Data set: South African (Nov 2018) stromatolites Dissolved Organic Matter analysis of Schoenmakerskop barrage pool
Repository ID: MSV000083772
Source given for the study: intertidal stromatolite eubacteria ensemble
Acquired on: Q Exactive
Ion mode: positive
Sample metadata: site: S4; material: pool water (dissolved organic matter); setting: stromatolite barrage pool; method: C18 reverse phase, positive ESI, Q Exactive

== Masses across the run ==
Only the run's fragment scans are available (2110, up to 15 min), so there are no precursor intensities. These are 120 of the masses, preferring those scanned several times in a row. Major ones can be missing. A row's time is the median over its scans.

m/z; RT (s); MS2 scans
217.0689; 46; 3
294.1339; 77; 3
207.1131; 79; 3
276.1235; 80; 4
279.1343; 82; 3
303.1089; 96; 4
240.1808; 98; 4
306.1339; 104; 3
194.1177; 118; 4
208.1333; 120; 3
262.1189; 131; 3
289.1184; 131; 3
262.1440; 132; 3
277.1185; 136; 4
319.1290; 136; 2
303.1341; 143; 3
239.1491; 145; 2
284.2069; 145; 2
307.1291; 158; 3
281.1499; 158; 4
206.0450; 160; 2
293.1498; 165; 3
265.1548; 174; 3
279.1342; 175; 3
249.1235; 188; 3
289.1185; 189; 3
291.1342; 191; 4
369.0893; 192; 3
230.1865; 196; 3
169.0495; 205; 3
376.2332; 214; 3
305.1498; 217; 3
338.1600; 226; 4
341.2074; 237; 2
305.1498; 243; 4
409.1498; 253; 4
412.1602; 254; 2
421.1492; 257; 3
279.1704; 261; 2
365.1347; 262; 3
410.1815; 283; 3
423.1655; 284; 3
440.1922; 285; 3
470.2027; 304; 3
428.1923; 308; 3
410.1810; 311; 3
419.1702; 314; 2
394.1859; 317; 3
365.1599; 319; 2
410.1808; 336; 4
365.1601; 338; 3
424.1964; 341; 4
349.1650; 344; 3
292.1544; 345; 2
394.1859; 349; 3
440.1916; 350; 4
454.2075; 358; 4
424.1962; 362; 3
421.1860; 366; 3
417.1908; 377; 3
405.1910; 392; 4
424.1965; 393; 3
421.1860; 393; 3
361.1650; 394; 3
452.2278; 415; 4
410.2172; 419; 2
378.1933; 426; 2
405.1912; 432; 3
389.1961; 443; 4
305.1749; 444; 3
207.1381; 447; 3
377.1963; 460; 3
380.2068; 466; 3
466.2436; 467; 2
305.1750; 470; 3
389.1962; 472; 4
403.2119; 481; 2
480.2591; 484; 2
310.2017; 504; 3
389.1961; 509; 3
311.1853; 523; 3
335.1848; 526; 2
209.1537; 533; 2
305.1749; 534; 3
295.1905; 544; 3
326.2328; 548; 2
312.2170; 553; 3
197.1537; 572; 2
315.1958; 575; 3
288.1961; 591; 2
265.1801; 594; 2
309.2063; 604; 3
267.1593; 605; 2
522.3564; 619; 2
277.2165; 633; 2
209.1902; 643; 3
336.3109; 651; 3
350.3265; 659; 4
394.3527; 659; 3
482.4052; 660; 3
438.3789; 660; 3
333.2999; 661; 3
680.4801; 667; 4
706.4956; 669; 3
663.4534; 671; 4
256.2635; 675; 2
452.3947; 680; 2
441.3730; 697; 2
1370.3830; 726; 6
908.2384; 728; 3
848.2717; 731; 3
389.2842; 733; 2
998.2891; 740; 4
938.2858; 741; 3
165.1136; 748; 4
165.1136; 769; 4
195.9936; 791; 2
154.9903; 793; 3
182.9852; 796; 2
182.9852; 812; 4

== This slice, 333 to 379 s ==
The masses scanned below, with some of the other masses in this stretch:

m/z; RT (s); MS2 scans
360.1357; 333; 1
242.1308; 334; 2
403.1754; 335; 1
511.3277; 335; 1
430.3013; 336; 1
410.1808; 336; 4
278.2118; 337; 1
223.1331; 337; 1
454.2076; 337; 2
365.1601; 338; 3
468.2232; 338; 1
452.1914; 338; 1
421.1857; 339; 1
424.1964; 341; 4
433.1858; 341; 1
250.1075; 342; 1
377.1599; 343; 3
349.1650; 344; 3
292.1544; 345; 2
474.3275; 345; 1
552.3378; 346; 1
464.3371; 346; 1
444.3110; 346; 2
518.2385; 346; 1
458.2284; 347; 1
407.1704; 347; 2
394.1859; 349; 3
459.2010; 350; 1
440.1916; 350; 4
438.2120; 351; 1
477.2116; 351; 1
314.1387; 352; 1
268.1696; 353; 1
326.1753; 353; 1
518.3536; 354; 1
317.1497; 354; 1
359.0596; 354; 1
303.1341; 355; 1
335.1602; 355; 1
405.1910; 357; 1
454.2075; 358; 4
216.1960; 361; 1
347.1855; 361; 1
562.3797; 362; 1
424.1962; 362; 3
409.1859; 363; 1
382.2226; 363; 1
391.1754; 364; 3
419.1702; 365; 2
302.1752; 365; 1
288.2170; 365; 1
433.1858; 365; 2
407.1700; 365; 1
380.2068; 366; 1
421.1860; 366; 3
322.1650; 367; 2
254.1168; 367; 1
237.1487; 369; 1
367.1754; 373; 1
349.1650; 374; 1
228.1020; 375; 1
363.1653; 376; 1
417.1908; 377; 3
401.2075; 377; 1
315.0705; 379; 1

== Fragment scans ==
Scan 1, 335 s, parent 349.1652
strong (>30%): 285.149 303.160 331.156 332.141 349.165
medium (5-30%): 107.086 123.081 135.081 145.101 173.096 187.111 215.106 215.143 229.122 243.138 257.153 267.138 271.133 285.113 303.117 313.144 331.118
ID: Ion C19H25O6+, likely [M+H]+ of C19H24O6; structure open.
Peaks: 349.165 = C19H25O6+ (precursor); 313.144 = C19H21O4+ (2 H2O lost); 303.160 = C18H23O4+ (CH2O2 lost); 285.149 = C18H21O3+ (CH2O2 + H2O lost); 271.133 = C17H19O3+ (C2H6O3 lost); 267.138 = C18H19O2+; 257.153 = C17H21O2+ (C2H4O4 lost); 243.138 = C16H19O2+; 229.122 = C15H17O2+; 215.143 = C15H19O+; 215.106 = C14H15O2+; 187.111 = C13H15O+; 173.096 = C12H13O+; 145.101 = C11H13+; 107.086 = C8H11+

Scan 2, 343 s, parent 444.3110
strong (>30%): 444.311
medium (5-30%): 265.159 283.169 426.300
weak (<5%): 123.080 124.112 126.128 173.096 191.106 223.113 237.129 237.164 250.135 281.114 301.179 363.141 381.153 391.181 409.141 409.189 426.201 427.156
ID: Ion C27H42NO4+, likely [M+H]+ of C27H41NO4; structure open. Class: Steroids and steroid derivatives.
Peaks: 444.311 = C27H42NO4+ (precursor); 426.300 = C27H40NO3+ (H2O lost); 301.179 = C19H25O3+; 283.169 = C19H23O2+; 237.164 = C18H21+; 223.113 = C16H15O+; 173.096 = C12H13O+; 126.128 = C8H16N+; 124.112 = C8H14N+

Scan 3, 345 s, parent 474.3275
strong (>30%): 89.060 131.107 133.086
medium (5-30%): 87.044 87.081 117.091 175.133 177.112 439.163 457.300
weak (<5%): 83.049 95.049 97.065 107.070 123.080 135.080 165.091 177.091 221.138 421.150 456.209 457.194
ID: Ion C21H48NO10+, likely [M+NH4]+ of C21H44O10; structure open. Class: Organooxygen compounds.
Peaks: 457.300 = C21H45O10+ (NH3 lost); 177.112 = C8H17O4+; 175.133 = C9H19O3+; 131.107 = C7H15O2+; 117.091 = C6H13O2+; 89.060 = C4H9O2+; 87.081 = C5H11O+; 87.044 = C4H7O2+
Candidates for C21H44O10 [M+NH4]+, with the chance of each: CCCOCCOCCOCCOCCOCCOCCOCCOCCOCCO (0.44); CC(C)OCCOCCOCCOCCOCCOCCOCCOCCOCCO (0.14); CC(C)C(O)COCCOCCOCCOCCOCCOCCOCCOCCO (0.04); something else (0.38)

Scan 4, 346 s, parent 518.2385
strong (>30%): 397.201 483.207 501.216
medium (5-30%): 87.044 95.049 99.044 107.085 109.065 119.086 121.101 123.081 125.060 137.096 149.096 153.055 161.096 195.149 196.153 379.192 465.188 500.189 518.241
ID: Ion C27H36NO9+, likely [M+NH4]+ of C27H32O9; structure open.
Peaks: 518.241 = C27H36NO9+ (precursor); 397.201 = C24H29O5+; 379.192 = C24H27O4+; 161.096 = C11H13O+; 153.055 = C8H9O3+; 149.096 = C10H13O+; 137.096 = C9H13O+; 125.060 = C7H9O2+; 119.086 = C9H11+; 109.065 = C7H9O+; 107.085 = C8H11+; 99.044 = C5H7O2+; 95.049 = C6H7O+; 87.044 = C4H7O2+

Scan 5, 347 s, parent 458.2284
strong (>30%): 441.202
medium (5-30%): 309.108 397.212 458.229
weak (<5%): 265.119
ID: Ion formula probably C24H32N3O6+.
Peaks: 458.229 = C24H32N3O6+ (precursor); 441.202 = C24H29N2O6+ (NH3 lost); 397.212 = C23H29N2O4+ (CH3NO2 lost); 309.108 = C14H17N2O6+

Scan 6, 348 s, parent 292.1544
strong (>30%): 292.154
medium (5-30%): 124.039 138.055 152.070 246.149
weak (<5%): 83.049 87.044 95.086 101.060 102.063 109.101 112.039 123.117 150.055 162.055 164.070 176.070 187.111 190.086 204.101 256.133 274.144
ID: Ion C16H22NO4+, likely [M+H]+ of C16H21NO4; structure open.
Peaks: 292.154 = C16H22NO4+ (precursor); 274.144 = C16H20NO3+ (H2O lost); 256.133 = C16H18NO2+ (2 H2O lost); 246.149 = C15H20NO2+ (CH2O2 lost); 204.101 = C12H14NO2+ (C4H8O2 lost); 190.086 = C11H12NO2+; 187.111 = C13H15O+; 164.070 = C9H10NO2+; 152.070 = C8H10NO2+; 150.055 = C8H8NO2+; 138.055 = C7H8NO2+; 124.039 = C6H6NO2+; 123.117 = C9H15+; 112.039 = C5H6NO2+; 109.101 = C8H13+; 101.060 = C5H9O2+; 95.086 = C7H11+; 87.044 = C4H7O2+; 83.049 = C5H7O+

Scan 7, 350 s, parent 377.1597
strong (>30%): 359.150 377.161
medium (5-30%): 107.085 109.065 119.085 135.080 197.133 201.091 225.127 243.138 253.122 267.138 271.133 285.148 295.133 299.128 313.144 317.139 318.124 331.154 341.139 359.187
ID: The ion is C20H25O7+.
Peaks: 377.161 = C20H25O7+ (precursor); 359.150 = C20H23O6+ (H2O lost); 341.139 = C20H21O5+ (2 H2O lost); 331.154 = C19H23O5+ (CH2O2 lost); 317.139 = C18H21O5+ (C2H4O2 lost); 313.144 = C19H21O4+ (CH2O2 + H2O lost); 299.128 = C18H19O4+ (C2H6O3 lost); 295.133 = C19H19O3+; 285.148 = C18H21O3+ (C2H4O4 lost); 271.133 = C17H19O3+; 267.138 = C18H19O2+; 253.122 = C17H17O2+; 243.138 = C16H19O2+; 225.127 = C16H17O+; 201.091 = C13H13O2+; 197.133 = C15H17+; 119.085 = C9H11+; 109.065 = C7H9O+; 107.085 = C8H11+

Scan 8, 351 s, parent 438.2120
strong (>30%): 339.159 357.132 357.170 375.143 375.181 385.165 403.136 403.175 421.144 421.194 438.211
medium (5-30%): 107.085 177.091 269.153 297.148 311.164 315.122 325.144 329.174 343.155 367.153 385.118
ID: Ion C22H32NO8+, likely [M+NH4]+ of C22H28O8; structure open.
Peaks: 438.211 = C22H32NO8+ (precursor); 403.175 = C22H27O7+ (H2O + NH3 lost); 385.165 = C22H25O6+ (2 H2O + NH3 lost); 375.181 = C21H27O6+ (CH5NO2 lost); 375.143 = C20H23O7+; 367.153 = C22H23O5+; 357.170 = C21H25O5+; 357.132 = C20H21O6+; 343.155 = C20H23O5+; 339.159 = C21H23O4+; 329.174 = C20H25O4+; 325.144 = C20H21O4+; 311.164 = C20H23O3+; 297.148 = C19H21O3+; 269.153 = C18H21O2+; 177.091 = C11H13O2+; 107.085 = C8H11+

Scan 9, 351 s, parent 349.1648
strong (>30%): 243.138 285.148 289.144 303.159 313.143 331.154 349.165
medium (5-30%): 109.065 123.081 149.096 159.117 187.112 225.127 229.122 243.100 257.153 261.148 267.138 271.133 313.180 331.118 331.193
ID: The ion is C19H25O6+.
Peaks: 349.165 = C19H25O6+ (precursor); 331.154 = C19H23O5+ (H2O lost); 313.143 = C19H21O4+ (2 H2O lost); 303.159 = C18H23O4+ (CH2O2 lost); 289.144 = C17H21O4+ (C2H4O2 lost); 285.148 = C18H21O3+ (CH2O2 + H2O lost); 271.133 = C17H19O3+ (C2H6O3 lost); 267.138 = C18H19O2+; 261.148 = C16H21O3+ (C3H4O3 lost); 257.153 = C17H21O2+ (C2H4O4 lost); 243.138 = C16H19O2+; 229.122 = C15H17O2+; 225.127 = C16H17O+; 187.112 = C13H15O+; 159.117 = C12H15+; 149.096 = C10H13O+; 109.065 = C7H9O+

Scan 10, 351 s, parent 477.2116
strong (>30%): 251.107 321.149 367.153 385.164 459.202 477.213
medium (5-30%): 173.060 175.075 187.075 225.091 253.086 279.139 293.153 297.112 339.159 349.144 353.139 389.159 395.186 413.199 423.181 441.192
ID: Ion C25H33O9+, likely [M+H]+ of C25H32O9; structure open.
Peaks: 477.213 = C25H33O9+ (precursor); 459.202 = C25H31O8+ (H2O lost); 441.192 = C25H29O7+ (2 H2O lost); 423.181 = C25H27O6+ (3 H2O lost); 395.186 = C24H27O5+; 389.159 = C21H25O7+ (C4H8O2 lost); 385.164 = C22H25O6+ (C3H8O3 lost); 367.153 = C22H23O5+; 349.144 = C22H21O4+; 339.159 = C21H23O4+; 297.112 = C18H17O4+; 293.153 = C20H21O2+; 279.139 = C19H19O2+; 253.086 = C16H13O3+; 251.107 = C17H15O2+; 225.091 = C15H13O2+; 187.075 = C12H11O2+; 175.075 = C11H11O2+; 173.060 = C11H9O2+

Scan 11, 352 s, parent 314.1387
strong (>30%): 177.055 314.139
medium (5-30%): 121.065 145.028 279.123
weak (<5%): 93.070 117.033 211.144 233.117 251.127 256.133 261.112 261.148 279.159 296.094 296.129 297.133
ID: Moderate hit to feruloyltyramine, COc1cc(C=CC(=O)NCCc2ccc(O)cc2)ccc1O; C18H19NO4 as [M+H]+. The formula is firmer than the structure. Class: Benzenoids / Phenols.
Peaks: 314.139 = C18H20NO4+ (precursor); 177.055 = C10H9O3+; 145.028 = C9H5O2+; 121.065 = C8H9O+; 117.033 = C8H5O+; 93.070 = C7H9+

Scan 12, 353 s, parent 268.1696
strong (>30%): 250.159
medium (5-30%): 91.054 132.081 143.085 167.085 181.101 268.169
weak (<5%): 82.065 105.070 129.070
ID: Putatively Azacyclonol (C18H21NO, [M+H]+): OC(c1ccccc1)(c1ccccc1)C1CCNCC1. Compound class: Benzenoids > Benzene and substituted derivatives.
Peaks: 268.169 = C18H22NO+ (precursor); 250.159 = C18H20N+ (H2O lost); 181.101 = C14H13+ (C4H9NO lost); 167.085 = C13H11+; 143.085 = C11H11+; 132.081 = C9H10N+; 105.070 = C8H9+; 91.054 = C7H7+

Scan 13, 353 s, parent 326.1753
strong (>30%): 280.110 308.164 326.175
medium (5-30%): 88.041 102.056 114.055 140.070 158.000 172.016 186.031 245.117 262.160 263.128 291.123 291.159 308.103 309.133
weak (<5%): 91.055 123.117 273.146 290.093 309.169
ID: Ion C20H24NO3+, likely [M+H]+ of C20H23NO3; structure open.
Peaks: 326.175 = C20H24NO3+ (precursor); 308.164 = C20H22NO2+ (H2O lost); 280.110 = C18H16O3+•; 262.160 = C19H20N+ (CH2O2 + H2O lost); 245.117 = C15H17O3+ (C5H7N lost); 140.070 = C7H10NO2+; 123.117 = C9H15+; 114.055 = C5H8NO2+
Candidates for C20H23NO3 [M+H]+, with the chance of each: O=C(O)CN1CCC(C(O)(c2ccccc2)c2ccccc2)CC1 (in silico) (0.17); something else (0.83)

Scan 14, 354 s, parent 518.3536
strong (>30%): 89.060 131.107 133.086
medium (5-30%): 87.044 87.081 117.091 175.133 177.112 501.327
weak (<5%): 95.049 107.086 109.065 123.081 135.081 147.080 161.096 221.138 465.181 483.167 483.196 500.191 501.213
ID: Ion C23H52NO11+, likely [M+NH4]+ of C23H48O11; structure open. Class: Organooxygen compounds.
Peaks: 501.327 = C23H49O11+ (NH3 lost); 177.112 = C8H17O4+; 175.133 = C9H19O3+; 131.107 = C7H15O2+; 117.091 = C6H13O2+; 89.060 = C4H9O2+; 87.081 = C5H11O+; 87.044 = C4H7O2+
Candidates for C23H48O11 [M+NH4]+, with the chance of each: CCCOCCOCCOCCOCCOCCOCCOCCOCCOCCOCCO (0.22); CC(C)OCCOCCOCCOCCOCCOCCOCCOCCOCCOCCO (0.18); something else (0.60)

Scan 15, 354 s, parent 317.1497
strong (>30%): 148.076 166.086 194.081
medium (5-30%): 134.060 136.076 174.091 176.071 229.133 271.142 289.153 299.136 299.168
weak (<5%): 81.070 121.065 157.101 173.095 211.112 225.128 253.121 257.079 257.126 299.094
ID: The ion is C17H21N2O4+.
Peaks: 229.133 = C14H17N2O+ (C3H4O3 lost); 211.112 = C15H15O+; 194.081 = C10H12NO3+; 176.071 = C10H10NO2+; 174.091 = C11H12NO+; 166.086 = C9H12NO2+; 157.101 = C12H13+; 148.076 = C9H10NO+; 136.076 = C8H10NO+; 134.060 = C8H8NO+

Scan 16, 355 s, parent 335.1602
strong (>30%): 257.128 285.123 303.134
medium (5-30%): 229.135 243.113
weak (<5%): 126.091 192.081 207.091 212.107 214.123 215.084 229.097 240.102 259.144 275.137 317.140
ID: Ion C17H23N2O5+, likely [M+H]+ of C17H22N2O5; structure open.
Peaks: 303.134 = C16H19N2O4+ (CH4O lost); 285.123 = C16H17N2O3+; 259.144 = C15H19N2O2+ (C2H4O3 lost); 257.128 = C15H17N2O2+ (C2H6O3 lost); 243.113 = C14H15N2O2+ (C3H8O3 lost)

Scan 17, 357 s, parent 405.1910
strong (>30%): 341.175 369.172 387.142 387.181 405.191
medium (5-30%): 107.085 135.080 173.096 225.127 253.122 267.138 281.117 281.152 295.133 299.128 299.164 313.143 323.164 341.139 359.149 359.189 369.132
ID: The ion is C22H29O7+. Class: Prenol lipids.
Peaks: 405.191 = C22H29O7+ (precursor); 387.181 = C22H27O6+ (H2O lost); 359.149 = C20H23O6+ (C2H6O lost); 341.175 = C21H25O4+ (CH2O2 + H2O lost); 341.139 = C20H21O5+; 323.164 = C21H23O3+; 313.143 = C19H21O4+ (C3H8O3 lost); 299.164 = C19H23O3+; 299.128 = C18H19O4+; 295.133 = C19H19O3+; 267.138 = C18H19O2+; 253.122 = C17H17O2+; 225.127 = C16H17O+; 173.096 = C12H13O+; 107.085 = C8H11+

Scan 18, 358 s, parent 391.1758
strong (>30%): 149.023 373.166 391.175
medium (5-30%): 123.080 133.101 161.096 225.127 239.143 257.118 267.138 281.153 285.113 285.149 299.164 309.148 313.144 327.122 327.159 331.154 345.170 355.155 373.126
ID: Ion C21H27O7+, likely [M+H]+ of C21H26O7; structure open.
Peaks: 391.175 = C21H27O7+ (precursor); 355.155 = C21H23O5+ (2 H2O lost); 345.170 = C20H25O5+ (CH2O2 lost); 331.154 = C19H23O5+ (C2H4O2 lost); 327.159 = C20H23O4+ (CH2O2 + H2O lost); 327.122 = C19H19O5+; 313.144 = C19H21O4+ (C2H6O3 lost); 309.148 = C20H21O3+; 299.164 = C19H23O3+ (C2H4O4 lost); 285.149 = C18H21O3+; 285.113 = C17H17O4+; 281.153 = C19H21O2+; 267.138 = C18H19O2+; 257.118 = C16H17O3+; 239.143 = C17H19O+; 225.127 = C16H17O+; 161.096 = C11H13O+; 149.023 = C8H5O3+
Candidates for C21H26O7 [M+H]+, with the chance of each: Salvinorin B, COC(=O)C1CC(O)C(=O)C2C1(C)CCC1C(=O)OC(c3ccoc3)CC12C (0.12); C=C1CC23CC1(O)CCC2C12C=COC(O1)C(C)(C(=O)OC)C2C3C(=O)OC (0.10); CCOC(=O)C1CC(O)CC2C1C1CC3(OC(c4ccoc4)CC23C)C(=O)O1 (0.06); something else (0.72)

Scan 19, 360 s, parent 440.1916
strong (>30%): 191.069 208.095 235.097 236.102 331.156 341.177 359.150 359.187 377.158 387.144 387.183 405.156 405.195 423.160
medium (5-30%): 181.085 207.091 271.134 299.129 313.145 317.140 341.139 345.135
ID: Ion C21H30NO9+, likely [M+NH4]+ of C21H26O9; structure open.

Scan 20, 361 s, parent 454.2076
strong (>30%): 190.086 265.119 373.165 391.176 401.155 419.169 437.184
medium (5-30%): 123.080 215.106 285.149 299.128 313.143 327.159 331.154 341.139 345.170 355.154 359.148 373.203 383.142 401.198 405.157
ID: The ion is C22H32NO9+. This scan alone may not settle the call.
Peaks: 419.169 = C22H27O8+ (H2O + NH3 lost); 391.176 = C21H27O7+ (CH5NO2 lost); 373.165 = C21H25O6+; 359.148 = C20H23O6+; 355.154 = C21H23O5+; 345.170 = C20H25O5+; 341.139 = C20H21O5+; 331.154 = C19H23O5+; 327.159 = C20H23O4+; 313.143 = C19H21O4+; 285.149 = C18H21O3+; 215.106 = C14H15O2+; 190.086 = C11H12NO2+

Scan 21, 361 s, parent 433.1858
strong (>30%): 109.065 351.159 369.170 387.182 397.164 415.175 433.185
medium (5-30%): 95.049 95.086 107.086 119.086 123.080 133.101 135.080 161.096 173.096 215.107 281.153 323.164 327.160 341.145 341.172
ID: Ion C23H29O8+, likely [M+H]+ of C23H28O8; structure open.
Peaks: 433.185 = C23H29O8+ (precursor); 415.175 = C23H27O7+ (H2O lost); 397.164 = C23H25O6+ (2 H2O lost); 369.170 = C22H25O5+ (CH2O2 + H2O lost); 351.159 = C22H23O4+; 327.160 = C20H23O4+; 323.164 = C21H23O3+; 281.153 = C19H21O2+; 215.107 = C14H15O2+; 173.096 = C12H13O+; 161.096 = C11H13O+; 119.086 = C9H11+; 109.065 = C7H9O+; 107.086 = C8H11+; 95.086 = C7H11+; 95.049 = C6H7O+

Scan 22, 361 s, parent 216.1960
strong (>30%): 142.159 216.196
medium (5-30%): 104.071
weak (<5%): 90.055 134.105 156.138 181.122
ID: Ion C12H26NO2+, likely [M+H]+ of C12H25NO2; structure open. Class: Carboxylic acids and derivatives.
Peaks: 216.196 = C12H26NO2+ (precursor); 142.159 = C9H20N+ (C3H6O2 lost); 104.071 = C4H10NO2+

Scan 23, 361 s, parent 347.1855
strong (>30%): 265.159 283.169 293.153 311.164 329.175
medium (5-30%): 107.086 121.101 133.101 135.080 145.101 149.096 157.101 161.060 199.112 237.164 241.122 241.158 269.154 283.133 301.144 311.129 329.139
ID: The ion is C20H27O5+.
Peaks: 329.175 = C20H25O4+ (H2O lost); 311.164 = C20H23O3+ (2 H2O lost); 301.144 = C18H21O4+ (C2H6O lost); 293.153 = C20H21O2+ (3 H2O lost); 283.169 = C19H23O2+ (CH2O2 + H2O lost); 283.133 = C18H19O3+; 269.154 = C18H21O2+ (C2H6O3 lost); 265.159 = C19H21O+; 241.158 = C17H21O+; 241.122 = C16H17O2+; 237.164 = C18H21+; 199.112 = C14H15O+; 161.060 = C10H9O2+; 157.101 = C12H13+; 149.096 = C10H13O+; 145.101 = C11H13+; 107.086 = C8H11+

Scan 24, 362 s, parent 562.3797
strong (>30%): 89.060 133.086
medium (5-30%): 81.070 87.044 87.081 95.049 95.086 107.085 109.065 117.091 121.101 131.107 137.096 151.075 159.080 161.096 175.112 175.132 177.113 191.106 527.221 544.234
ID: Ion C25H56NO12+, likely [M+NH4]+ of C25H52O12; structure open. Class: Organooxygen compounds.
Peaks: 191.106 = C12H15O2+; 177.113 = C8H17O4+; 175.132 = C9H19O3+; 175.112 = C12H15O+; 161.096 = C11H13O+; 159.080 = C11H11O+; 151.075 = C9H11O2+; 137.096 = C9H13O+; 131.107 = C7H15O2+; 117.091 = C6H13O2+; 109.065 = C7H9O+; 107.085 = C8H11+; 95.086 = C7H11+; 95.049 = C6H7O+; 89.060 = C4H9O2+; 87.081 = C5H11O+; 87.044 = C4H7O2+; 81.070 = C6H9+
Candidates for C25H52O12 [M+NH4]+, with the chance of each: CCCOCCOCCOCCOCCOCCOCCOCCOCCOCCOCCOCCO (0.24); CC(C)OCCOCCOCCOCCOCCOCCOCCOCCOCCOCCOCCO (0.13); something else (0.63)

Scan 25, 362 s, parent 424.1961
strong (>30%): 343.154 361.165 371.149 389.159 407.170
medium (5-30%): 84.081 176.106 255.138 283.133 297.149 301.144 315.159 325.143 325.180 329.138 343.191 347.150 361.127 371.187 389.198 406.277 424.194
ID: The ion is C21H30NO8+.
Peaks: 424.194 = C21H30NO8+ (precursor); 407.170 = C21H27O8+ (NH3 lost); 389.159 = C21H25O7+ (H2O + NH3 lost); 371.149 = C21H23O6+ (2 H2O + NH3 lost); 361.165 = C20H25O6+ (CH5NO2 lost); 361.127 = C19H21O7+; 347.150 = C19H23O6+ (C2H7NO2 lost); 343.154 = C20H23O5+; 329.138 = C19H21O5+; 325.143 = C20H21O4+; 315.159 = C19H23O4+; 301.144 = C18H21O4+; 297.149 = C19H21O3+; 283.133 = C18H19O3+; 255.138 = C17H19O2+; 176.106 = C11H14NO+

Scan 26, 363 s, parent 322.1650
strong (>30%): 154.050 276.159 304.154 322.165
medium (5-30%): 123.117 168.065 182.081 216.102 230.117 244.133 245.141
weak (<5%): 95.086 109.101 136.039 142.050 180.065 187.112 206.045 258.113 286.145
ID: Ion C17H24NO5+, likely [M+H]+ of C17H23NO5; structure open.
Peaks: 322.165 = C17H24NO5+ (precursor); 304.154 = C17H22NO4+ (H2O lost); 276.159 = C16H22NO3+ (CH2O2 lost); 245.141 = C15H19NO2+•; 244.133 = C15H18NO2+ (C2H6O3 lost); 230.117 = C14H16NO2+ (C3H8O3 lost); 216.102 = C13H14NO2+; 182.081 = C9H12NO3+; 168.065 = C8H10NO3+; 154.050 = C7H8NO3+; 123.117 = C9H15+; 95.086 = C7H11+

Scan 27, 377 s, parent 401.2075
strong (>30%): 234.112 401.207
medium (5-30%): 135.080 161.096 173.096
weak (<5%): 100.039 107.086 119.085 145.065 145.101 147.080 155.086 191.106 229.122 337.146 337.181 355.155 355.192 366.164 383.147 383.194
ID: Ion formula probably C22H29N2O5+.
Peaks: 401.207 = C22H29N2O5+ (precursor); 234.112 = C13H16NO3+; 173.096 = C12H13O+; 161.096 = C11H13O+; 147.080 = C10H11O+; 145.101 = C11H13+; 100.039 = C4H6NO2+

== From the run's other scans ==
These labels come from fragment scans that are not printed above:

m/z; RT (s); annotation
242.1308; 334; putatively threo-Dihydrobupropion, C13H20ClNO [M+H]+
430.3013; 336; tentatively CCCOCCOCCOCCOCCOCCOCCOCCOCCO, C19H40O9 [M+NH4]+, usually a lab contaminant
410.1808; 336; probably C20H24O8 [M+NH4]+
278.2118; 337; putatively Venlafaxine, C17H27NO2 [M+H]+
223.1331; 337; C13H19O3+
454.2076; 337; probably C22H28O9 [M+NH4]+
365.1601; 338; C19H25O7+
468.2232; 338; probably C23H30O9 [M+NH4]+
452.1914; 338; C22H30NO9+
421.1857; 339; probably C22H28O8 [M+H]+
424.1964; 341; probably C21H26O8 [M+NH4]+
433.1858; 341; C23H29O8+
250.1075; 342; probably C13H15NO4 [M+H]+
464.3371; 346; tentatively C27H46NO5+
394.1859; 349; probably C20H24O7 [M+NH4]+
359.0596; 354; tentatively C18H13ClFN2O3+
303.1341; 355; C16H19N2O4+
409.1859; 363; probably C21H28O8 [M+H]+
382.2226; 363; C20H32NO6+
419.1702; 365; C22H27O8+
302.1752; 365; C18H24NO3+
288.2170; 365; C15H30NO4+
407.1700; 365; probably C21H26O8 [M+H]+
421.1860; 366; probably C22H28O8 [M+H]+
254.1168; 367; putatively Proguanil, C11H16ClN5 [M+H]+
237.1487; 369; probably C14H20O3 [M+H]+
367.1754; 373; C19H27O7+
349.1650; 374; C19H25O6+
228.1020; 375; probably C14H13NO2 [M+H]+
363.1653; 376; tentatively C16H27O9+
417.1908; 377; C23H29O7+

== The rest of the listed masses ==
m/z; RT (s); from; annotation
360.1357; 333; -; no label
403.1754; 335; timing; probably [M+H-H2O]+ of the molecule that gives 421.1857 (C22H28O8)
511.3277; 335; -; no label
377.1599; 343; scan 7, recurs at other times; C20H25O7+ (perhaps background, or a peak's tail)
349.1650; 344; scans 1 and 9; probably C19H24O6 [M+H]+
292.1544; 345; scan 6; probably C16H21NO4 [M+H]+
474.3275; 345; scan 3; probably C21H44O10 [M+NH4]+, in a PEG-type series, so probably a contaminant
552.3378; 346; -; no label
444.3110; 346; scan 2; probably C27H41NO4 [M+H]+
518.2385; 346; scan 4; probably C27H32O9 [M+NH4]+
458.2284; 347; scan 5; tentatively C24H32N3O6+
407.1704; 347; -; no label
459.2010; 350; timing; probably [M+H-H2O]+ of the molecule that gives 477.2116 (C25H32O9)
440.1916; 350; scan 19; probably C21H26O9 [M+NH4]+
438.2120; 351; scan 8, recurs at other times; probably C22H28O8 [M+NH4]+ (perhaps background, or a peak's tail)
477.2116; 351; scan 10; probably C25H32O9 [M+H]+
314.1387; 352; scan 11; tentatively feruloyltyramine or an isomer, C18H19NO4 [M+H]+
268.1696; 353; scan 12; putatively Azacyclonol, C18H21NO [M+H]+
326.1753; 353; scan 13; probably C20H23NO3 [M+H]+
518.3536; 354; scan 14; probably C23H48O11 [M+NH4]+, in a PEG-type series, so probably a contaminant
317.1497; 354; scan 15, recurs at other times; C17H21N2O4+ (perhaps background, or a peak's tail)
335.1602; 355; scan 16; probably C17H22N2O5 [M+H]+
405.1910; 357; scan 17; C22H29O7+
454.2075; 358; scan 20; probably C22H32NO9+
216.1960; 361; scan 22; probably C12H25NO2 [M+H]+
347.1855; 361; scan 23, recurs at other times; C20H27O5+ (perhaps background, or a peak's tail)
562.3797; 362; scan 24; probably C25H52O12 [M+NH4]+, in a PEG-type series, so probably a contaminant
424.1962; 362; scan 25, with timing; probably [M+NH4]+ of the molecule that gives 407.1700 (C21H26O8)
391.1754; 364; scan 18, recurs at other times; probably C21H26O7 [M+H]+ (perhaps background, or a peak's tail)
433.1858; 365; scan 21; probably C23H28O8 [M+H]+
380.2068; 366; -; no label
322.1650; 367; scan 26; probably C17H23NO5 [M+H]+
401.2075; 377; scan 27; tentatively C22H29N2O5+
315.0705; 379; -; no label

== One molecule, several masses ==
- At 339 s, 2 masses probably come from one molecule, C22H28O8: 421.1857 [M+H]+ and 403.1754 [M+H-H2O]+.
- At 351 s, 2 masses probably come from one molecule, C25H32O9: 477.2116 [M+H]+ and 459.2010 [M+H-H2O]+.
- At 365 s, 2 masses probably come from one molecule, C21H26O8: 407.1700 [M+H]+ and 424.1962 [M+NH4]+.